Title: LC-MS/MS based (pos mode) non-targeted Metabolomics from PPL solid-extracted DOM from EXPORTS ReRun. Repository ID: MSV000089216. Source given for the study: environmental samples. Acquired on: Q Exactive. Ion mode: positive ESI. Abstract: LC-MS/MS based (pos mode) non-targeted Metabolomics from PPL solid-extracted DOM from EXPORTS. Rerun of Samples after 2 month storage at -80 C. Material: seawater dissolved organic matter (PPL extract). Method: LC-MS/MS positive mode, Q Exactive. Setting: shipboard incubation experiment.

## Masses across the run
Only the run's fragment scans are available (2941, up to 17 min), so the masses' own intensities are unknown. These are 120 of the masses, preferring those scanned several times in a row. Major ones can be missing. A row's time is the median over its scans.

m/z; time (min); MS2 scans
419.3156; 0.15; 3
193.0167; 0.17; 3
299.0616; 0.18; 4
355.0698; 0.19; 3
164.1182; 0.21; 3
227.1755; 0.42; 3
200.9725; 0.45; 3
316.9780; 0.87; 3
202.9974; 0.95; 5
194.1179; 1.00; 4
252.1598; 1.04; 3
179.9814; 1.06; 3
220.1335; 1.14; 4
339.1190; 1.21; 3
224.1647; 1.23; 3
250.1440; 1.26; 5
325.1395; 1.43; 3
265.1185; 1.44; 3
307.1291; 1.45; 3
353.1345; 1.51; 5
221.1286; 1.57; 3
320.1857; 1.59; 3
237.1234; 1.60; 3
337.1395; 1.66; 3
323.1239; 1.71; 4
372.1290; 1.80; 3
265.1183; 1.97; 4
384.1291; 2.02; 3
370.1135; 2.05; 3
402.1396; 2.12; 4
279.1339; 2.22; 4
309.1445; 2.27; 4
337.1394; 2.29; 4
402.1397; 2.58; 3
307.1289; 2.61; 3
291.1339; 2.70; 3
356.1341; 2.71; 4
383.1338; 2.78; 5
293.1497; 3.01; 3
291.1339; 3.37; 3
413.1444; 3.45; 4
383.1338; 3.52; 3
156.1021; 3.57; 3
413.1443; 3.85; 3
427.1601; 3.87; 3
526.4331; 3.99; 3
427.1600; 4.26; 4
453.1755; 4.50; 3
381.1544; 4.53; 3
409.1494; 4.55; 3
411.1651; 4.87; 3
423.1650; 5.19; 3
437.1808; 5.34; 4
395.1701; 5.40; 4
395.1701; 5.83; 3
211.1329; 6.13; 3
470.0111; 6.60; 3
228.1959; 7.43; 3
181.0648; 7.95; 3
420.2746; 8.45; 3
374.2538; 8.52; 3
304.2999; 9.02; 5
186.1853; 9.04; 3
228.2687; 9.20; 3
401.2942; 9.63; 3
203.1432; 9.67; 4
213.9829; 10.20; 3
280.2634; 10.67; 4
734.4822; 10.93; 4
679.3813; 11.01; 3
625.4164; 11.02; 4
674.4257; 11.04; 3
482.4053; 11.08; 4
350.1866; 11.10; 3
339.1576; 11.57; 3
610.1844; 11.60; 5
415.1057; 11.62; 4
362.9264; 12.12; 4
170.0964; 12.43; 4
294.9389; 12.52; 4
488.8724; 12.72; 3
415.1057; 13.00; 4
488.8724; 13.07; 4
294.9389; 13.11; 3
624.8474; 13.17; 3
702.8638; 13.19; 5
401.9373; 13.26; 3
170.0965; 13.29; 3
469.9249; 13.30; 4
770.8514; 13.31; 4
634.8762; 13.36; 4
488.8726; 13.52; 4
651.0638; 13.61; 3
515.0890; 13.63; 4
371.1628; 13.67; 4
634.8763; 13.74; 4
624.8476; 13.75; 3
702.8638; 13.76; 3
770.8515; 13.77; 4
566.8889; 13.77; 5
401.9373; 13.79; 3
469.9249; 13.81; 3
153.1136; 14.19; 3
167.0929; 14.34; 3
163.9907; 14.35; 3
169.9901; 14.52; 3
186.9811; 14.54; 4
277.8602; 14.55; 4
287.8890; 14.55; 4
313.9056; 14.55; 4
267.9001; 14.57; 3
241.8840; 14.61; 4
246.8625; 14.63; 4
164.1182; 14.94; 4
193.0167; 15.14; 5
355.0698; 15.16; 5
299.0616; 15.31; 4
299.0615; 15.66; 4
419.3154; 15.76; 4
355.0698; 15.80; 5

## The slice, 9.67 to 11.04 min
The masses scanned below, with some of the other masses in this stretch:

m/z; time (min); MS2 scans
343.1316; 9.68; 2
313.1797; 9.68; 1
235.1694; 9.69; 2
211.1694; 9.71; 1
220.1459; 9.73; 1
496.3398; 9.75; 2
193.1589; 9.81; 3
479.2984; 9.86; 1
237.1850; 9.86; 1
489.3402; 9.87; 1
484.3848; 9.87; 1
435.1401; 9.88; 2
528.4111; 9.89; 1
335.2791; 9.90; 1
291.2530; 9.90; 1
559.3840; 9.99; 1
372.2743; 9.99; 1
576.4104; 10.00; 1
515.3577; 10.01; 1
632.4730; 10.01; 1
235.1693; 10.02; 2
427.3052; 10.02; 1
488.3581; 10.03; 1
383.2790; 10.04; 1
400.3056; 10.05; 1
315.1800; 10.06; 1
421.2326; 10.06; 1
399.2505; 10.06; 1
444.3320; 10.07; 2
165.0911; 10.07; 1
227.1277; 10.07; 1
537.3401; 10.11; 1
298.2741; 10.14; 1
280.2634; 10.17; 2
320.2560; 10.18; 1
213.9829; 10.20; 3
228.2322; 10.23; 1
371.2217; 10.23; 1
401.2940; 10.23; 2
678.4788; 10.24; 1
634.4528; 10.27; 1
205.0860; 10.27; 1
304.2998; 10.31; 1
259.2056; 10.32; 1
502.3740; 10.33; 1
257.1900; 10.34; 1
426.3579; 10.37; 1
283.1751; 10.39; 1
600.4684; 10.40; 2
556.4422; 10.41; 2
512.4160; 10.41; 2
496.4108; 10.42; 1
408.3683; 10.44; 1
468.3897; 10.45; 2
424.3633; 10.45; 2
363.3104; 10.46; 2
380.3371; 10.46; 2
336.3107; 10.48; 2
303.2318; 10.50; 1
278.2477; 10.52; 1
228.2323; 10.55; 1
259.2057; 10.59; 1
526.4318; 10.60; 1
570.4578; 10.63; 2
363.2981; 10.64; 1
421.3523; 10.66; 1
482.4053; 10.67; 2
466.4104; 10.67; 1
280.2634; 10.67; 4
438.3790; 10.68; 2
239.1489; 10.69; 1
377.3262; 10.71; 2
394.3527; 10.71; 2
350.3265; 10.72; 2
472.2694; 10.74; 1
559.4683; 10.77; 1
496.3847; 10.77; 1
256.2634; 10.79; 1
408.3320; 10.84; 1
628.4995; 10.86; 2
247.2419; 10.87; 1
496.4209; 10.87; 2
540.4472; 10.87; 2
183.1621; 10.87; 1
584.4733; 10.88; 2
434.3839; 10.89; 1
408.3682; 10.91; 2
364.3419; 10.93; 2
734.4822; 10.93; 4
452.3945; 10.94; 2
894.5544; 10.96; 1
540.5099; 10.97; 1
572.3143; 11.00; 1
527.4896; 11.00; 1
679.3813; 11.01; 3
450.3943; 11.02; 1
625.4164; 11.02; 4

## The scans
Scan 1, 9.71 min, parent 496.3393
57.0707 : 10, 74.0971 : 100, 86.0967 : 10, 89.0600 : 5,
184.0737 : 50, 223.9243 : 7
The ion is C24H51NO7P+.
Annotated peaks:
- 57.0707: C4H9+
- 74.0971: C4H12N+
- 86.0967: C5H12N+
- 184.0737: C5H15NO4P+

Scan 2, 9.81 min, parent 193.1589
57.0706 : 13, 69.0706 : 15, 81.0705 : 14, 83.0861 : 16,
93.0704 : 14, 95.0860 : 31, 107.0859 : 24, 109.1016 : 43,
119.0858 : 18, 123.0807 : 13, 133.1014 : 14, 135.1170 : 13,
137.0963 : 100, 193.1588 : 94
Likely formula C13H20O ([M+H]+, ion C13H21O+).
Annotated peaks:
- 57.0706: C4H9+
- 69.0706: C5H9+
- 81.0705: C6H9+
- 83.0861: C6H11+
- 93.0704: C7H9+
- 95.0860: C7H11+
- 107.0859: C8H11+
- 109.1016: C8H13+
- 119.0858: C9H11+
- 123.0807: C8H11O+
- 133.1014: C10H13+
- 135.1170: C10H15+
- 137.0963: C9H13O+
- 193.1588: precursor
Candidates for C13H20O [M+H]+, with the chance of each:
- 29% beta-ionone, CC(=O)C=CC1=C(C)CCCC1(C)C
- 4% 2-methyl-3-(2,6,6-trimethylcyclohex-2-en-1-yl)prop-2-enal, CC(C=O)=CC1C(C)=CCCC1(C)C
- 4% 3a,6-dimethyl-6a-propan-2-yl-3,4-dihydro-1H-pentalen-2-one, CC1=CCC2(C)CC(=O)CC12C(C)C
- 3% CC(C)=C1CCC2(C)CC(=O)CC12C
- 60% other

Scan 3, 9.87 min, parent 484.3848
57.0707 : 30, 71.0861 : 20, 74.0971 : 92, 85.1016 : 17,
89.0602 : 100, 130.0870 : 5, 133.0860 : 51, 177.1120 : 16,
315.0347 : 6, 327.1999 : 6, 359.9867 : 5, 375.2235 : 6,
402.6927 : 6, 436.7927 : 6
The ion is C24H54NO8+.
Annotated peaks:
- 57.0707: C4H9+
- 71.0861: C5H11+
- 85.1016: C6H13+
- 89.0602: C4H9O2+
- 133.0860: C6H13O3+
- 177.1120: C8H17O4+

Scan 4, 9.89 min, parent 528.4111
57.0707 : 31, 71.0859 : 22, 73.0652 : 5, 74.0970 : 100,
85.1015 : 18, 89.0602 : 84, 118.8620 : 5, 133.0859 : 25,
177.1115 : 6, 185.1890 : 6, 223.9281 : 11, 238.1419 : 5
The ion is C26H58NO9+. Likely class: Organooxygen compounds.
Annotated peaks:
- 57.0707: C4H9+
- 71.0859: C5H11+
- 73.0652: C4H9O+
- 85.1015: C6H13+
- 89.0602: C4H9O2+
- 133.0859: C6H13O3+

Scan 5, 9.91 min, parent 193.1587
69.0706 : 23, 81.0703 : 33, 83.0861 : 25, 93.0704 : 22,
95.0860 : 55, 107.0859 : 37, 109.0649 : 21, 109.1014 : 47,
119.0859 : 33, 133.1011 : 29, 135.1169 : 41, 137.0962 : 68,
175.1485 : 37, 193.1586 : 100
The ion is C13H21O+.
Annotated peaks:
- 69.0706: C5H9+
- 81.0703: C6H9+
- 83.0861: C6H11+
- 93.0704: C7H9+
- 95.0860: C7H11+
- 107.0859: C8H11+
- 109.0649: C7H9O+
- 109.1014: C8H13+
- 119.0859: C9H11+
- 133.1011: C10H13+
- 135.1169: C10H15+
- 137.0962: C9H13O+
- 175.1485: C13H19+
- 193.1586: precursor

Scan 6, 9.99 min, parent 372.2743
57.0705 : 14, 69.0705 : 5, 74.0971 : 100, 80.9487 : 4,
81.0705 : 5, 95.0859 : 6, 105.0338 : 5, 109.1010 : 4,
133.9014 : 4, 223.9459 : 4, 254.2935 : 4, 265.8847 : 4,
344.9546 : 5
The ion is C20H38NO5+.
Annotated peaks:
- 57.0705: C4H9+
- 69.0705: C5H9+
- 74.0971: C4H12N+
- 81.0705: C6H9+
- 95.0859: C7H11+
- 105.0338: C7H5O+
- 109.1010: C8H13+

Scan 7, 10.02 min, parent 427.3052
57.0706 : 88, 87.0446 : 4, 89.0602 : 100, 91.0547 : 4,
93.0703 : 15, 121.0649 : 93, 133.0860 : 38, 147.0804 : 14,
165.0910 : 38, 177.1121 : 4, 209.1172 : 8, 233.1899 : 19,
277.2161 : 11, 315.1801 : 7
[M+H]+ of C24H42O6; best candidate, uncertain: CC(C)(C)CC(C)(C)c1ccc(OCCOCCOCCOCCOCCO)cc1. Likely class: Benzene and substituted derivatives.
Annotated peaks:
- 57.0706: C4H9+
- 87.0446: C4H7O2+
- 93.0703: C7H9+
- 121.0649: C8H9O+
- 147.0804: C10H11O+
- 165.0910: C10H13O2+
- 209.1172: C12H17O3+
- 233.1899: C16H25O+
- 277.2161: C18H29O2+
Candidates for C24H42O6 [M+H]+, with the chance of each:
- 69% CC(C)(C)CC(C)(C)c1ccc(OCCOCCOCCOCCOCCO)cc1
- 31% other

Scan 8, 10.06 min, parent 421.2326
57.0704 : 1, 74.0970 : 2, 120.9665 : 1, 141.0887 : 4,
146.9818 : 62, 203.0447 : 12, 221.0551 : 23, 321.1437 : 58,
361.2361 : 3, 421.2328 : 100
Likely formula C18H39O7P ([M+Na]+, ion C18H39NaO7P+).
Annotated peaks:
- 141.0887: C6H14NaO2+
- 146.9818: C2H5NaO4P+
- 203.0447: C6H13NaO4P+
- 221.0551: C6H15NaO5P+
- 321.1437: C12H27NaO6P+
- 421.2328: precursor
Candidates for C18H39O7P [M+Na]+, with the chance of each:
- 17% Tri(butoxyethyl)phosphate, CCCCOCCOP(=O)(OCCOCCCC)OCCOCCCC
- 83% other

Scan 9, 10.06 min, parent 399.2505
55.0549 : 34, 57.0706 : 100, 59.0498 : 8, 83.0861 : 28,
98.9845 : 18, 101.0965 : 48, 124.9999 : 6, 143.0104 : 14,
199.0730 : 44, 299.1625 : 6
Elutes with scan 8, and the two masses fit one molecule, C18H39O7P, as [M+Na]+ there and [M+H]+ here. Putatively Tri(butoxyethyl)phosphate (C18H39O7P, [M+H]+): CCCCOCCOP(=O)(OCCOCCCC)OCCOCCCC Stereochemistry is not determined.
Annotated peaks:
- 55.0549: C4H7+
- 57.0706: C4H9+
- 59.0498: C3H7O+
- 83.0861: C6H11+
- 98.9845: H4O4P+
- 101.0965: C6H13O+
- 124.9999: C2H6O4P+
- 143.0104: C2H8O5P+
- 199.0730: C6H16O5P+
- 299.1625: C12H28O6P+

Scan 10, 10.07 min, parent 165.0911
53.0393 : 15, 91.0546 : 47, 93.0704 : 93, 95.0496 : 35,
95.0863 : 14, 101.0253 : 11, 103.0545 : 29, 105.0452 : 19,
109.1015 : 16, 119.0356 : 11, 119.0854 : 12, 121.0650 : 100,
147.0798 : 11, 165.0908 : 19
The ion is C10H13O2+.
Annotated peaks:
- 53.0393: C4H5+
- 91.0546: C7H7+
- 93.0704: C7H9+
- 95.0496: C6H7O+
- 95.0863: C7H11+
- 103.0545: C8H7+
- 109.1015: C8H13+
- 119.0854: C9H11+
- 121.0650: C8H9O+
- 165.0908: precursor

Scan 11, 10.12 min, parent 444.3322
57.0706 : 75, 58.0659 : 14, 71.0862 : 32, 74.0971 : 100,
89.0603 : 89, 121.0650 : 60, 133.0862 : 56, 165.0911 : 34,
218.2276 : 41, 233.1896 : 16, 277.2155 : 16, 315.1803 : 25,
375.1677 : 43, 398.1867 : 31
Comes out with scan 7, and the two masses fit one molecule, C24H42O6, as [M+H]+ there and [M+NH4]+ here. So this ion is probably C24H46NO6+.
Annotated peaks:
- 57.0706: C4H9+
- 71.0862: C5H11+
- 121.0650: C8H9O+
- 165.0911: C10H13O2+
- 315.1803: C16H27O6+

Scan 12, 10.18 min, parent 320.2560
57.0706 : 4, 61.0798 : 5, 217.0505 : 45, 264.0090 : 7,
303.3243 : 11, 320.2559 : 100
The ion is C18H35NNaO2+. This ion alone may not settle the call.

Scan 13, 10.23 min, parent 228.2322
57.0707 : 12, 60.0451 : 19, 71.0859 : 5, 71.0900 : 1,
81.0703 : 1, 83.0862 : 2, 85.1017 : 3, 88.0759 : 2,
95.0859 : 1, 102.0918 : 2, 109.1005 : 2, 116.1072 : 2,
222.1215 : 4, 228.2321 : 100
The ion is C14H30NO+.
Annotated peaks:
- 57.0707: C4H9+
- 60.0451: C2H6NO+
- 71.0859: C5H11+
- 81.0703: C6H9+
- 83.0862: C6H11+
- 85.1017: C6H13+
- 88.0759: C4H10NO+
- 95.0859: C7H11+
- 102.0918: C5H12NO+
- 109.1005: C8H13+
- 116.1072: C6H14NO+
- 228.2321: precursor
Candidates for C14H29NO [M+H]+, with the chance of each:
- 13% N-dodecylacetamide, CCCCCCCCCCCCNC(C)=O
- 87% other

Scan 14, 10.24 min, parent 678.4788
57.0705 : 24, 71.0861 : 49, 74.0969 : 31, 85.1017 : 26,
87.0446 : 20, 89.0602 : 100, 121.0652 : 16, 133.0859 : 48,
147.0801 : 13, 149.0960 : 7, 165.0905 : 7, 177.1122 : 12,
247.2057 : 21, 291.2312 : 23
The ion is C35H68NO11+.
Annotated peaks:
- 57.0705: C4H9+
- 71.0861: C5H11+
- 85.1017: C6H13+
- 87.0446: C4H7O2+
- 89.0602: C4H9O2+
- 121.0652: C8H9O+
- 133.0859: C6H13O3+
- 147.0801: C10H11O+
- 149.0960: C10H13O+
- 177.1122: C8H17O4+
- 247.2057: C17H27O+

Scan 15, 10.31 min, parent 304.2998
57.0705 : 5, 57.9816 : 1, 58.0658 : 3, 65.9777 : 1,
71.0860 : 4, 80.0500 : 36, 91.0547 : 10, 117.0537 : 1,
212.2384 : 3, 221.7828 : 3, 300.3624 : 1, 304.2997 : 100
The ion is C21H38N+.
Annotated peaks:
- 57.0705: C4H9+
- 58.0658: C3H8N+
- 71.0860: C5H11+
- 80.0500: C5H6N+
- 91.0547: C7H7+
- 212.2384: C14H30N+
- 304.2997: precursor

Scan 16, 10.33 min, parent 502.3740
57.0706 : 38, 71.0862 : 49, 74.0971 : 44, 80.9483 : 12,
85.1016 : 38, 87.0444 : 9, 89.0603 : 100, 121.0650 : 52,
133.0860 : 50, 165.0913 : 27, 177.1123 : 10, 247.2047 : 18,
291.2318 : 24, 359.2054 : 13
The ion is C27H52NO7+.
Annotated peaks:
- 57.0706: C4H9+
- 71.0862: C5H11+
- 85.1016: C6H13+
- 87.0444: C4H7O2+
- 121.0650: C8H9O+
- 165.0913: C10H13O2+

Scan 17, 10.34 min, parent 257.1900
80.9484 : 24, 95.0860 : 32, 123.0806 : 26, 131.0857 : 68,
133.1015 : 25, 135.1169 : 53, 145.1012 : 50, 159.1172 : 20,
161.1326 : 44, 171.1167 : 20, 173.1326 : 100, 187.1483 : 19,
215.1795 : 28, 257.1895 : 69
The ion is C18H25O+.
Annotated peaks:
- 95.0860: C7H11+
- 123.0806: C8H11O+
- 131.0857: C10H11+
- 133.1015: C10H13+
- 135.1169: C10H15+
- 145.1012: C11H13+
- 159.1172: C12H15+
- 161.1326: C12H17+
- 171.1167: C13H15+
- 173.1326: C13H17+
- 187.1483: C14H19+
- 215.1795: C16H23+
- 257.1895: precursor

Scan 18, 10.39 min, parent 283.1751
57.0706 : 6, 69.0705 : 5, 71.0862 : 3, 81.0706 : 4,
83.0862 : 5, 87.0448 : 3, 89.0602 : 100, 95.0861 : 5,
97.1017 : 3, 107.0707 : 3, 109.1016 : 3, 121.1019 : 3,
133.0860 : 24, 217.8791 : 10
[M+H]+ of C12H26O7, probably Hexaethylene glycol, OCCOCCOCCOCCOCCOCCO. Likely class: Organooxygen compounds.
Annotated peaks:
- 57.0706: C4H9+
- 69.0705: C5H9+
- 81.0706: C6H9+
- 83.0862: C6H11+
- 89.0602: C4H9O2+
- 95.0861: C7H11+
- 133.0860: C6H13O3+
Candidates for C12H26O7 [M+H]+, with the chance of each:
- 90% Hexaethylene glycol, OCCOCCOCCOCCOCCOCCO
- 10% other

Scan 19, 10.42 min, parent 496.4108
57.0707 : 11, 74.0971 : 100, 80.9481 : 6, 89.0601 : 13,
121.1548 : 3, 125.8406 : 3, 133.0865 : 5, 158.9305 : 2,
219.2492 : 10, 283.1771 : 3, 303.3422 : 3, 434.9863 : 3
Small ions: 89.0601 C4H9O2+, 74.0971 C4H12N+. Ranked ion formulas (unconfirmed): C28H54N3O4+, score 0.35.

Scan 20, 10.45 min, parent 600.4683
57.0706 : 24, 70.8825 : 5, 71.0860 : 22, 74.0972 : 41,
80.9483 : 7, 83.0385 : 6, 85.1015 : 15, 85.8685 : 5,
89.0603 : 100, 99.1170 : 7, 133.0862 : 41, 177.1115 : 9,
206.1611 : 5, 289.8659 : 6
The ion is C30H66NO10+.
Annotated peaks:
- 57.0706: C4H9+
- 71.0860: C5H11+
- 85.1015: C6H13+
- 89.0603: C4H9O2+
- 99.1170: C7H15+
- 133.0862: C6H13O3+

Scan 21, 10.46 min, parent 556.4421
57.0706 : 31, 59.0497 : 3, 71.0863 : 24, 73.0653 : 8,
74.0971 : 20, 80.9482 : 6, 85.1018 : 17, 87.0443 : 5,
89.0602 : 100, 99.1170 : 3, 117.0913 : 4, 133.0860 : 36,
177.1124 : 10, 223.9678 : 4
The ion is C28H62NO9+.
Annotated peaks:
- 57.0706: C4H9+
- 71.0863: C5H11+
- 73.0653: C4H9O+
- 85.1018: C6H13+
- 87.0443: C4H7O2+
- 89.0602: C4H9O2+
- 117.0913: C6H13O2+
- 133.0860: C6H13O3+
- 177.1124: C8H17O4+

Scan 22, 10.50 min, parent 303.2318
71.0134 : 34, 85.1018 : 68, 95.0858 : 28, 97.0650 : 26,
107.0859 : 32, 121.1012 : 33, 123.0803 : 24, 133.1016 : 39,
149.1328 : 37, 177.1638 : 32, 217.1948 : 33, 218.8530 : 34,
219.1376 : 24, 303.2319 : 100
The ion is C20H31O2+.
Annotated peaks:
- 71.0134: C3H3O2+
- 85.1018: C6H13+
- 95.0858: C7H11+
- 97.0650: C6H9O+
- 107.0859: C8H11+
- 121.1012: C9H13+
- 123.0803: C8H11O+
- 133.1016: C10H13+
- 149.1328: C11H17+
- 177.1638: C13H21+
- 217.1948: C16H25+
- 219.1376: C14H19O2+
- 303.2319: precursor

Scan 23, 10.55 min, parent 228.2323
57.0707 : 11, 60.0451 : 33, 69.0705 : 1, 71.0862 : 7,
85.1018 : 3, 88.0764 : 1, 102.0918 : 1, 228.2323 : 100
Likely formula C14H29NO ([M+H]+, ion C14H30NO+).
Annotated peaks:
- 57.0707: C4H9+
- 60.0451: C2H6NO+
- 71.0862: C5H11+
- 85.1018: C6H13+
- 228.2323: precursor
Candidates for C14H29NO [M+H]+, with the chance of each:
- 29% N-dodecylacetamide, CCCCCCCCCCCCNC(C)=O
- 71% other

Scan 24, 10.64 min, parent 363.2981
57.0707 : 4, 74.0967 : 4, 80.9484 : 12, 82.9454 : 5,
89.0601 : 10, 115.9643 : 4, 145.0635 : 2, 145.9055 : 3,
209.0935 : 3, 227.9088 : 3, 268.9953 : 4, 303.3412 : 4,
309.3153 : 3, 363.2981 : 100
Ion formula probably C20H40N2NaO2+. This ion alone may not settle the call.

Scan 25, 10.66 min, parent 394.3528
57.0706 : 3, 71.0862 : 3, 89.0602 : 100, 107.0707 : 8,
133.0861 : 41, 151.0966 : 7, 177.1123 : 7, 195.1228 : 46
Likely formula C21H44O5 ([M+NH4]+, ion C21H48NO5+).
Annotated peaks:
- 107.0707: C4H11O3+
- 151.0966: C6H15O4+
- 195.1228: C8H19O5+
Candidates for C21H44O5 [M+NH4]+, with the chance of each:
- 13% 2-[2-[2-(2-tridecoxyethoxy)ethoxy]ethoxy]ethanol, CCCCCCCCCCCCCOCCOCCOCCOCCO
- 6% 2-[2-[2-(2-tridecan-7-yloxyethoxy)ethoxy]ethoxy]ethanol, CCCCCCC(CCCCCC)OCCOCCOCCOCCO
- 4% CCCCCCCCCCCC(C)OCCOCCOCCOCCO (in silico)
- 77% other

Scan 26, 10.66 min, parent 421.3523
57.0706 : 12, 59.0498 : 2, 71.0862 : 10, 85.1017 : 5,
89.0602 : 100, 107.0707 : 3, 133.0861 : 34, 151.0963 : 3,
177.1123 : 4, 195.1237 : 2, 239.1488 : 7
Likely formula C23H48O6 ([M+H]+, ion C23H49O6+). Likely class: Organooxygen compounds.
Annotated peaks:
- 57.0706: C4H9+
- 71.0862: C5H11+
- 85.1017: C6H13+
- 239.1488: C10H23O6+
Candidates for C23H48O6 [M+H]+, with the chance of each:
- 48% 2-[2-[2-[2-(2-tridecoxyethoxy)ethoxy]ethoxy]ethoxy]ethanol, CCCCCCCCCCCCCOCCOCCOCCOCCOCCO
- 52% other

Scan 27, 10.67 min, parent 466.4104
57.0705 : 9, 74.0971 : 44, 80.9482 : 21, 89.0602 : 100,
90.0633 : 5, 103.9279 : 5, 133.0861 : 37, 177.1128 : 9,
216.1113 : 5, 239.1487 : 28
The ion is C25H56NO6+.
Annotated peaks:
- 57.0705: C4H9+
- 239.1487: C10H23O6+

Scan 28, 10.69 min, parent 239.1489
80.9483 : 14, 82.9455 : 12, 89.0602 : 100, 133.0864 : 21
The ion is C10H23O6+. Likely class: Organooxygen compounds. May be an in-source fragment.
Annotated peaks:
- 89.0602: C4H9O2+
- 133.0864: C6H13O3+

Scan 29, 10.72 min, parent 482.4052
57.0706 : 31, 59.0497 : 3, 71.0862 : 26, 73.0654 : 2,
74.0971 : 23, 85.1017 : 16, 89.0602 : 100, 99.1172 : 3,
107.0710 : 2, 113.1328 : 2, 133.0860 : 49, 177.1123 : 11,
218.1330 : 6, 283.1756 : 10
The ion is C25H56NO7+.
Annotated peaks:
- 57.0706: C4H9+
- 71.0862: C5H11+
- 85.1017: C6H13+
- 283.1756: C12H27O7+

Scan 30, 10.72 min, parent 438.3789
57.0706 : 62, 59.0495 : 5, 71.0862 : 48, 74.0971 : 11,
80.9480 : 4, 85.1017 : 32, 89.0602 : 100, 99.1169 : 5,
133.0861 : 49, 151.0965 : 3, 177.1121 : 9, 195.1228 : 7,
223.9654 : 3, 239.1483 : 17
Elutes with scan 26, and together they fit one molecule, C23H48O6, as [M+H]+ there and [M+NH4]+ here. So this ion is probably C23H52NO6+.
Annotated peaks:
- 57.0706: C4H9+
- 59.0495: C3H7O+
- 71.0862: C5H11+
- 85.1017: C6H13+
- 99.1169: C7H15+
- 195.1228: C8H19O5+

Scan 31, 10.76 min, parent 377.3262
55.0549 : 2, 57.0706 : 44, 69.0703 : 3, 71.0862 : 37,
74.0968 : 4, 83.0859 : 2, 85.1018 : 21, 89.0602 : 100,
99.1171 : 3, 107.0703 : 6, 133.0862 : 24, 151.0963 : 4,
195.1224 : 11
Comes out with scan 25, and the two masses fit one molecule, C21H44O5, as [M+NH4]+ there and [M+H]+ here. [M+H]+ of C21H44O5; a weak lead is 2-[2-[2-(2-tridecoxyethoxy)ethoxy]ethoxy]ethanol, CCCCCCCCCCCCCOCCOCCOCCOCCO or something close to it.
Annotated peaks:
- 57.0706: C4H9+
- 71.0862: C5H11+
- 85.1018: C6H13+
- 107.0703: C4H11O3+
- 195.1224: C8H19O5+

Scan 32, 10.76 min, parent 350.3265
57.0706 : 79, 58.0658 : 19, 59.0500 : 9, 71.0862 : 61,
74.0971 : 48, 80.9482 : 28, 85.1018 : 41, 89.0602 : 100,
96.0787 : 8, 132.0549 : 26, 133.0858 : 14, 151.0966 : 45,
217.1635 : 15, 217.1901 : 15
The ion is C19H44NO4+. Likely class: Organooxygen compounds.
Annotated peaks:
- 57.0706: C4H9+
- 59.0500: C3H7O+
- 71.0862: C5H11+
- 85.1018: C6H13+
- 151.0966: C6H15O4+

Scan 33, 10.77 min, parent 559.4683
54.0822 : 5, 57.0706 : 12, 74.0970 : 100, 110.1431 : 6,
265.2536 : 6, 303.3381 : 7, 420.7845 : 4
Small ions: 74.0970 C4H12N+. Ranked ion formulas (unconfirmed): C31H63N2O6+, score 0.32.

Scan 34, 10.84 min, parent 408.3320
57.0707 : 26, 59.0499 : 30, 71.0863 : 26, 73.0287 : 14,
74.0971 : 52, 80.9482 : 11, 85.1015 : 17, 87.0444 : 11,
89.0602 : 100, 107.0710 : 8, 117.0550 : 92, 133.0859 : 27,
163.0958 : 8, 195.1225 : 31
The ion is C21H46NO6+.
Annotated peaks:
- 57.0707: C4H9+
- 59.0499: C3H7O+
- 71.0863: C5H11+
- 73.0287: C3H5O2+
- 85.1015: C6H13+
- 87.0444: C4H7O2+
- 107.0710: C4H11O3+
- 117.0550: C5H9O3+
- 195.1225: C8H19O5+

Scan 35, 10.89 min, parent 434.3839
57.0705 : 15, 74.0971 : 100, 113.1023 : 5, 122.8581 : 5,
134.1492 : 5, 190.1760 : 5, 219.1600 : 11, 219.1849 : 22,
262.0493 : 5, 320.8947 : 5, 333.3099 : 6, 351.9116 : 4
The ion is C24H52NO5+. This ion alone may not settle the call.
Annotated peaks:
- 57.0705: C4H9+
- 74.0971: C4H12N+
- 219.1600: C11H23O4+

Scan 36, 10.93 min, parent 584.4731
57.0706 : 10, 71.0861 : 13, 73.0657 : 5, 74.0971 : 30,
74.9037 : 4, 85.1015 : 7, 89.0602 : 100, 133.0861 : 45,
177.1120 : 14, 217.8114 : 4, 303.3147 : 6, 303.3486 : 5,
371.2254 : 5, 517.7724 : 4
The ion is C30H66NO9+. Likely class: Organooxygen compounds.
Annotated peaks:
- 57.0706: C4H9+
- 71.0861: C5H11+
- 73.0657: C4H9O+
- 85.1015: C6H13+
- 89.0602: C4H9O2+
- 133.0861: C6H13O3+
- 177.1120: C8H17O4+

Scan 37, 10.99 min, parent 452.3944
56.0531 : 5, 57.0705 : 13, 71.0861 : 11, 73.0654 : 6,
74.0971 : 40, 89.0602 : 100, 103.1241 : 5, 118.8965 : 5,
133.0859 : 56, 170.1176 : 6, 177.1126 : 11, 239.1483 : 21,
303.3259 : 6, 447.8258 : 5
The ion is C24H54NO6+.
Annotated peaks:
- 57.0705: C4H9+
- 71.0861: C5H11+
- 73.0654: C4H9O+
- 170.1176: C9H16NO2+

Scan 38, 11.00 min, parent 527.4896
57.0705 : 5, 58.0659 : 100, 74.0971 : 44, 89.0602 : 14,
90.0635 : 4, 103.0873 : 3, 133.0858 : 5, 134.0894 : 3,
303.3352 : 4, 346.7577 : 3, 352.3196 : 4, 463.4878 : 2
Small ions: 133.0858 C6H13O3+, 89.0602 C4H9O2+, 74.0971 C4H12N+.

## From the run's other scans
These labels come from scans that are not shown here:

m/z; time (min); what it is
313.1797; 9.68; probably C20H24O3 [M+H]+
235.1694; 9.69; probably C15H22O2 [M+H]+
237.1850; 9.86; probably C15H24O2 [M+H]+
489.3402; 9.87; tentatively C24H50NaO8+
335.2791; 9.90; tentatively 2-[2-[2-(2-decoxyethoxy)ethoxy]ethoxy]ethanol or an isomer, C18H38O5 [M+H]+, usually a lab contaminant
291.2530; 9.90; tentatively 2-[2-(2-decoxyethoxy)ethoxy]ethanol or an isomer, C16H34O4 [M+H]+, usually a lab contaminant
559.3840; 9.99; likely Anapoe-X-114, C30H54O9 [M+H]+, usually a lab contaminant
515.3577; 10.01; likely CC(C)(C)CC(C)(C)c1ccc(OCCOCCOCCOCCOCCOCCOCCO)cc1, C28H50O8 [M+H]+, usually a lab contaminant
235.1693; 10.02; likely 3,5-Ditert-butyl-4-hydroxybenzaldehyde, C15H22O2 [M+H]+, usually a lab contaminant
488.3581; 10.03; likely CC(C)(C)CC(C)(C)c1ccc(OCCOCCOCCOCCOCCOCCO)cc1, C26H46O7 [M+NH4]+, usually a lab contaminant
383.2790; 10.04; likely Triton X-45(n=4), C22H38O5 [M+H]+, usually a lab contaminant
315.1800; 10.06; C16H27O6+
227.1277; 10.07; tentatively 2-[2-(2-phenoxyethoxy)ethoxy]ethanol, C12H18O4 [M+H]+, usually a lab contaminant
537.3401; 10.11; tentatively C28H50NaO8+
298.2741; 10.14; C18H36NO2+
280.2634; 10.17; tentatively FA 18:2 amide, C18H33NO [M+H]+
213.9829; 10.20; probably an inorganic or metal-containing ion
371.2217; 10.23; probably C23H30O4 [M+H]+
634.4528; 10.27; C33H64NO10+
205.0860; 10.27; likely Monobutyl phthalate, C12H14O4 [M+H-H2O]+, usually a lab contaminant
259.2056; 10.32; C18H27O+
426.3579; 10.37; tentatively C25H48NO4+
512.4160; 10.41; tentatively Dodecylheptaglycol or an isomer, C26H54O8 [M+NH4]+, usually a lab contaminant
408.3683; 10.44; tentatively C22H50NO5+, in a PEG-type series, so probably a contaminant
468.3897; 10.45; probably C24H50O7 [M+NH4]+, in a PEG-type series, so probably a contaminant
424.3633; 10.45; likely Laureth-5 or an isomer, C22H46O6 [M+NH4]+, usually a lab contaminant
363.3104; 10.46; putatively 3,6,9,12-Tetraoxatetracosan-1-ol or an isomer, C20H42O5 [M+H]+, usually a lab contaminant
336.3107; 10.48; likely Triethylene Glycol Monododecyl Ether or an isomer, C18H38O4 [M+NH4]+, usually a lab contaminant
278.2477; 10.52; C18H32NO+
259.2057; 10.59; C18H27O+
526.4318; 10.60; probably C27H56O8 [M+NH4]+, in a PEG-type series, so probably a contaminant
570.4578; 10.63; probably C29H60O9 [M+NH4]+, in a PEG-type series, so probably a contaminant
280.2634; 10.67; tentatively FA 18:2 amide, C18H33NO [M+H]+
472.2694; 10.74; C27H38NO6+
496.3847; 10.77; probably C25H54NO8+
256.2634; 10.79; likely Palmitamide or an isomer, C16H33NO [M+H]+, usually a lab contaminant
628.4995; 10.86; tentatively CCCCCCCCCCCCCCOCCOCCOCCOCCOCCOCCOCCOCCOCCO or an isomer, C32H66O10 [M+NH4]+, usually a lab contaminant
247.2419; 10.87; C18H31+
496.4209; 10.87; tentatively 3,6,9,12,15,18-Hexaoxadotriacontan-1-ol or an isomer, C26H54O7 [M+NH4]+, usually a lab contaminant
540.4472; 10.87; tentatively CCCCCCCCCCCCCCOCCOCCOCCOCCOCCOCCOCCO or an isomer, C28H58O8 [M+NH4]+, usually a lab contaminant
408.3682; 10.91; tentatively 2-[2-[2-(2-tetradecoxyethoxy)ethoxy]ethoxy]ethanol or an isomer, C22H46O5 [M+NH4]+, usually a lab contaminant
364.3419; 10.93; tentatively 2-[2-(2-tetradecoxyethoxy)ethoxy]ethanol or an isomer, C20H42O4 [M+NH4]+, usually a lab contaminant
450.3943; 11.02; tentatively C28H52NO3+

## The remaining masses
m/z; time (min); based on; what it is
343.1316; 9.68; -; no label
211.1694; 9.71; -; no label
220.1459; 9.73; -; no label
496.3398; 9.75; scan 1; C24H51NO7P+
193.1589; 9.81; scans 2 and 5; probably C13H20O [M+H]+
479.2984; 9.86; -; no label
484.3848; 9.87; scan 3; C24H54NO8+
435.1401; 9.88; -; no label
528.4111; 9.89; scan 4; C26H58NO9+
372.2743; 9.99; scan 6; C20H38NO5+
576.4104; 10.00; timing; probably [M+NH4]+ of the molecule that gives 559.3840 (likely Anapoe-X-114), usually a lab contaminant
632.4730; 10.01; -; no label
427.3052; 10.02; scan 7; tentatively CC(C)(C)CC(C)(C)c1ccc(OCCOCCOCCOCCOCCO)cc1, C24H42O6 [M+H]+, usually a lab contaminant
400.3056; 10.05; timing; probably [M+NH4]+ of the molecule that gives 383.2790 (likely Triton X-45(n=4)), usually a lab contaminant
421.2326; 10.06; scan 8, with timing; probably [M+Na]+ of the molecule that gives 399.2505 (putatively Tri(butoxyethyl)phosphate), usually a lab contaminant
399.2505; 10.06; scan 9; putatively Tri(butoxyethyl)phosphate, C18H39O7P [M+H]+, usually a lab contaminant
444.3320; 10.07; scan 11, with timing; probably [M+NH4]+ of the molecule that gives 427.3052 (tentatively CC(C)(C)CC(C)(C)c1ccc(OCCOCCOCCOCCOCCO)cc1), usually a lab contaminant
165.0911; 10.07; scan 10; C10H13O2+
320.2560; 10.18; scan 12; probably C18H35NNaO2+
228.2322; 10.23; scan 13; C14H30NO+
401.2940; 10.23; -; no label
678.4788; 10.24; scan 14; C35H68NO11+
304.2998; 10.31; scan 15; C21H38N+
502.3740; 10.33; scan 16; C27H52NO7+
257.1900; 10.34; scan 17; C18H25O+
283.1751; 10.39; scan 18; likely Hexaethylene glycol, C12H26O7 [M+H]+, usually a lab contaminant
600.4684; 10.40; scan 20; C30H66NO10+, in a PEG-type series, so probably a contaminant
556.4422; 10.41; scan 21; C28H62NO9+, in a PEG-type series, so probably a contaminant
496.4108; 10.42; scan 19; no label
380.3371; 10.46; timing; probably [M+NH4]+ of the molecule that gives 363.3104 (putatively 3,6,9,12-Tetraoxatetracosan-1-ol or an isomer), usually a lab contaminant
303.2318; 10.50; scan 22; C20H31O2+
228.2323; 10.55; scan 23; probably C14H29NO [M+H]+
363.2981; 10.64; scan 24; tentatively C20H40N2NaO2+
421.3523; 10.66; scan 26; probably C23H48O6 [M+H]+
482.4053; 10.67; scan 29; C25H56NO7+, in a PEG-type series, so probably a contaminant
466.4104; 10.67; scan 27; C25H56NO6+
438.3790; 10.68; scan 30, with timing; probably [M+NH4]+ of the molecule that gives 421.3523 (C23H48O6)
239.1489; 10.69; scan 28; C10H23O6+
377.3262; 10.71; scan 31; tentatively 2-[2-[2-(2-tridecoxyethoxy)ethoxy]ethoxy]ethanol or an isomer, C21H44O5 [M+H]+, usually a lab contaminant
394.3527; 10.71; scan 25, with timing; probably [M+NH4]+ of the molecule that gives 377.3262 (C21H44O5), usually a lab contaminant
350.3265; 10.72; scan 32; C19H44NO4+, in a PEG-type series, so probably a contaminant
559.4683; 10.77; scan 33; no label
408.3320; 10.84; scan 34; C21H46NO6+
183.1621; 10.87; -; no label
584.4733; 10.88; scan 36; C30H66NO9+, in a PEG-type series, so probably a contaminant
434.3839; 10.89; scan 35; probably C24H52NO5+
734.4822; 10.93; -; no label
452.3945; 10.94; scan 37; C24H54NO6+, in a PEG-type series, so probably a contaminant
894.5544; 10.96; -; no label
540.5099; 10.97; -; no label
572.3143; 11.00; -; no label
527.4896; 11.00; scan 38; no label
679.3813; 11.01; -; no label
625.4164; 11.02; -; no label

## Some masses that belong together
- At 9.99 min, 2 masses probably come from one molecule, likely Anapoe-X-114 (C30H54O9), usually a lab contaminant: 559.3840 [M+H]+ and 576.4104 [M+NH4]+.
- At 10.02 min, 2 masses probably come from one molecule, tentatively CC(C)(C)CC(C)(C)c1ccc(OCCOCCOCCOCCOCCO)cc1 (C24H42O6), usually a lab contaminant: 427.3052 [M+H]+ and 444.3320 [M+NH4]+.
- At 10.04 min, 2 masses probably come from one molecule, likely Triton X-45(n=4) (C22H38O5), usually a lab contaminant: 383.2790 [M+H]+ and 400.3056 [M+NH4]+.
- At 10.06 min, 2 masses probably come from one molecule, putatively Tri(butoxyethyl)phosphate (C18H39O7P), usually a lab contaminant: 399.2505 [M+H]+ and 421.2326 [M+Na]+.
- At 10.46 min, 2 masses probably come from one molecule, putatively 3,6,9,12-Tetraoxatetracosan-1-ol or an isomer (C20H42O5), usually a lab contaminant: 363.3104 [M+H]+ and 380.3371 [M+NH4]+.
- At 10.66 min, 2 masses probably come from one molecule, C23H48O6: 421.3523 [M+H]+ and 438.3790 [M+NH4]+.
- At 10.71 min, 2 masses probably come from one molecule, tentatively 2-[2-[2-(2-tridecoxyethoxy)ethoxy]ethoxy]ethanol or an isomer (C21H44O5), usually a lab contaminant: 377.3262 [M+H]+ and 394.3527 [M+NH4]+.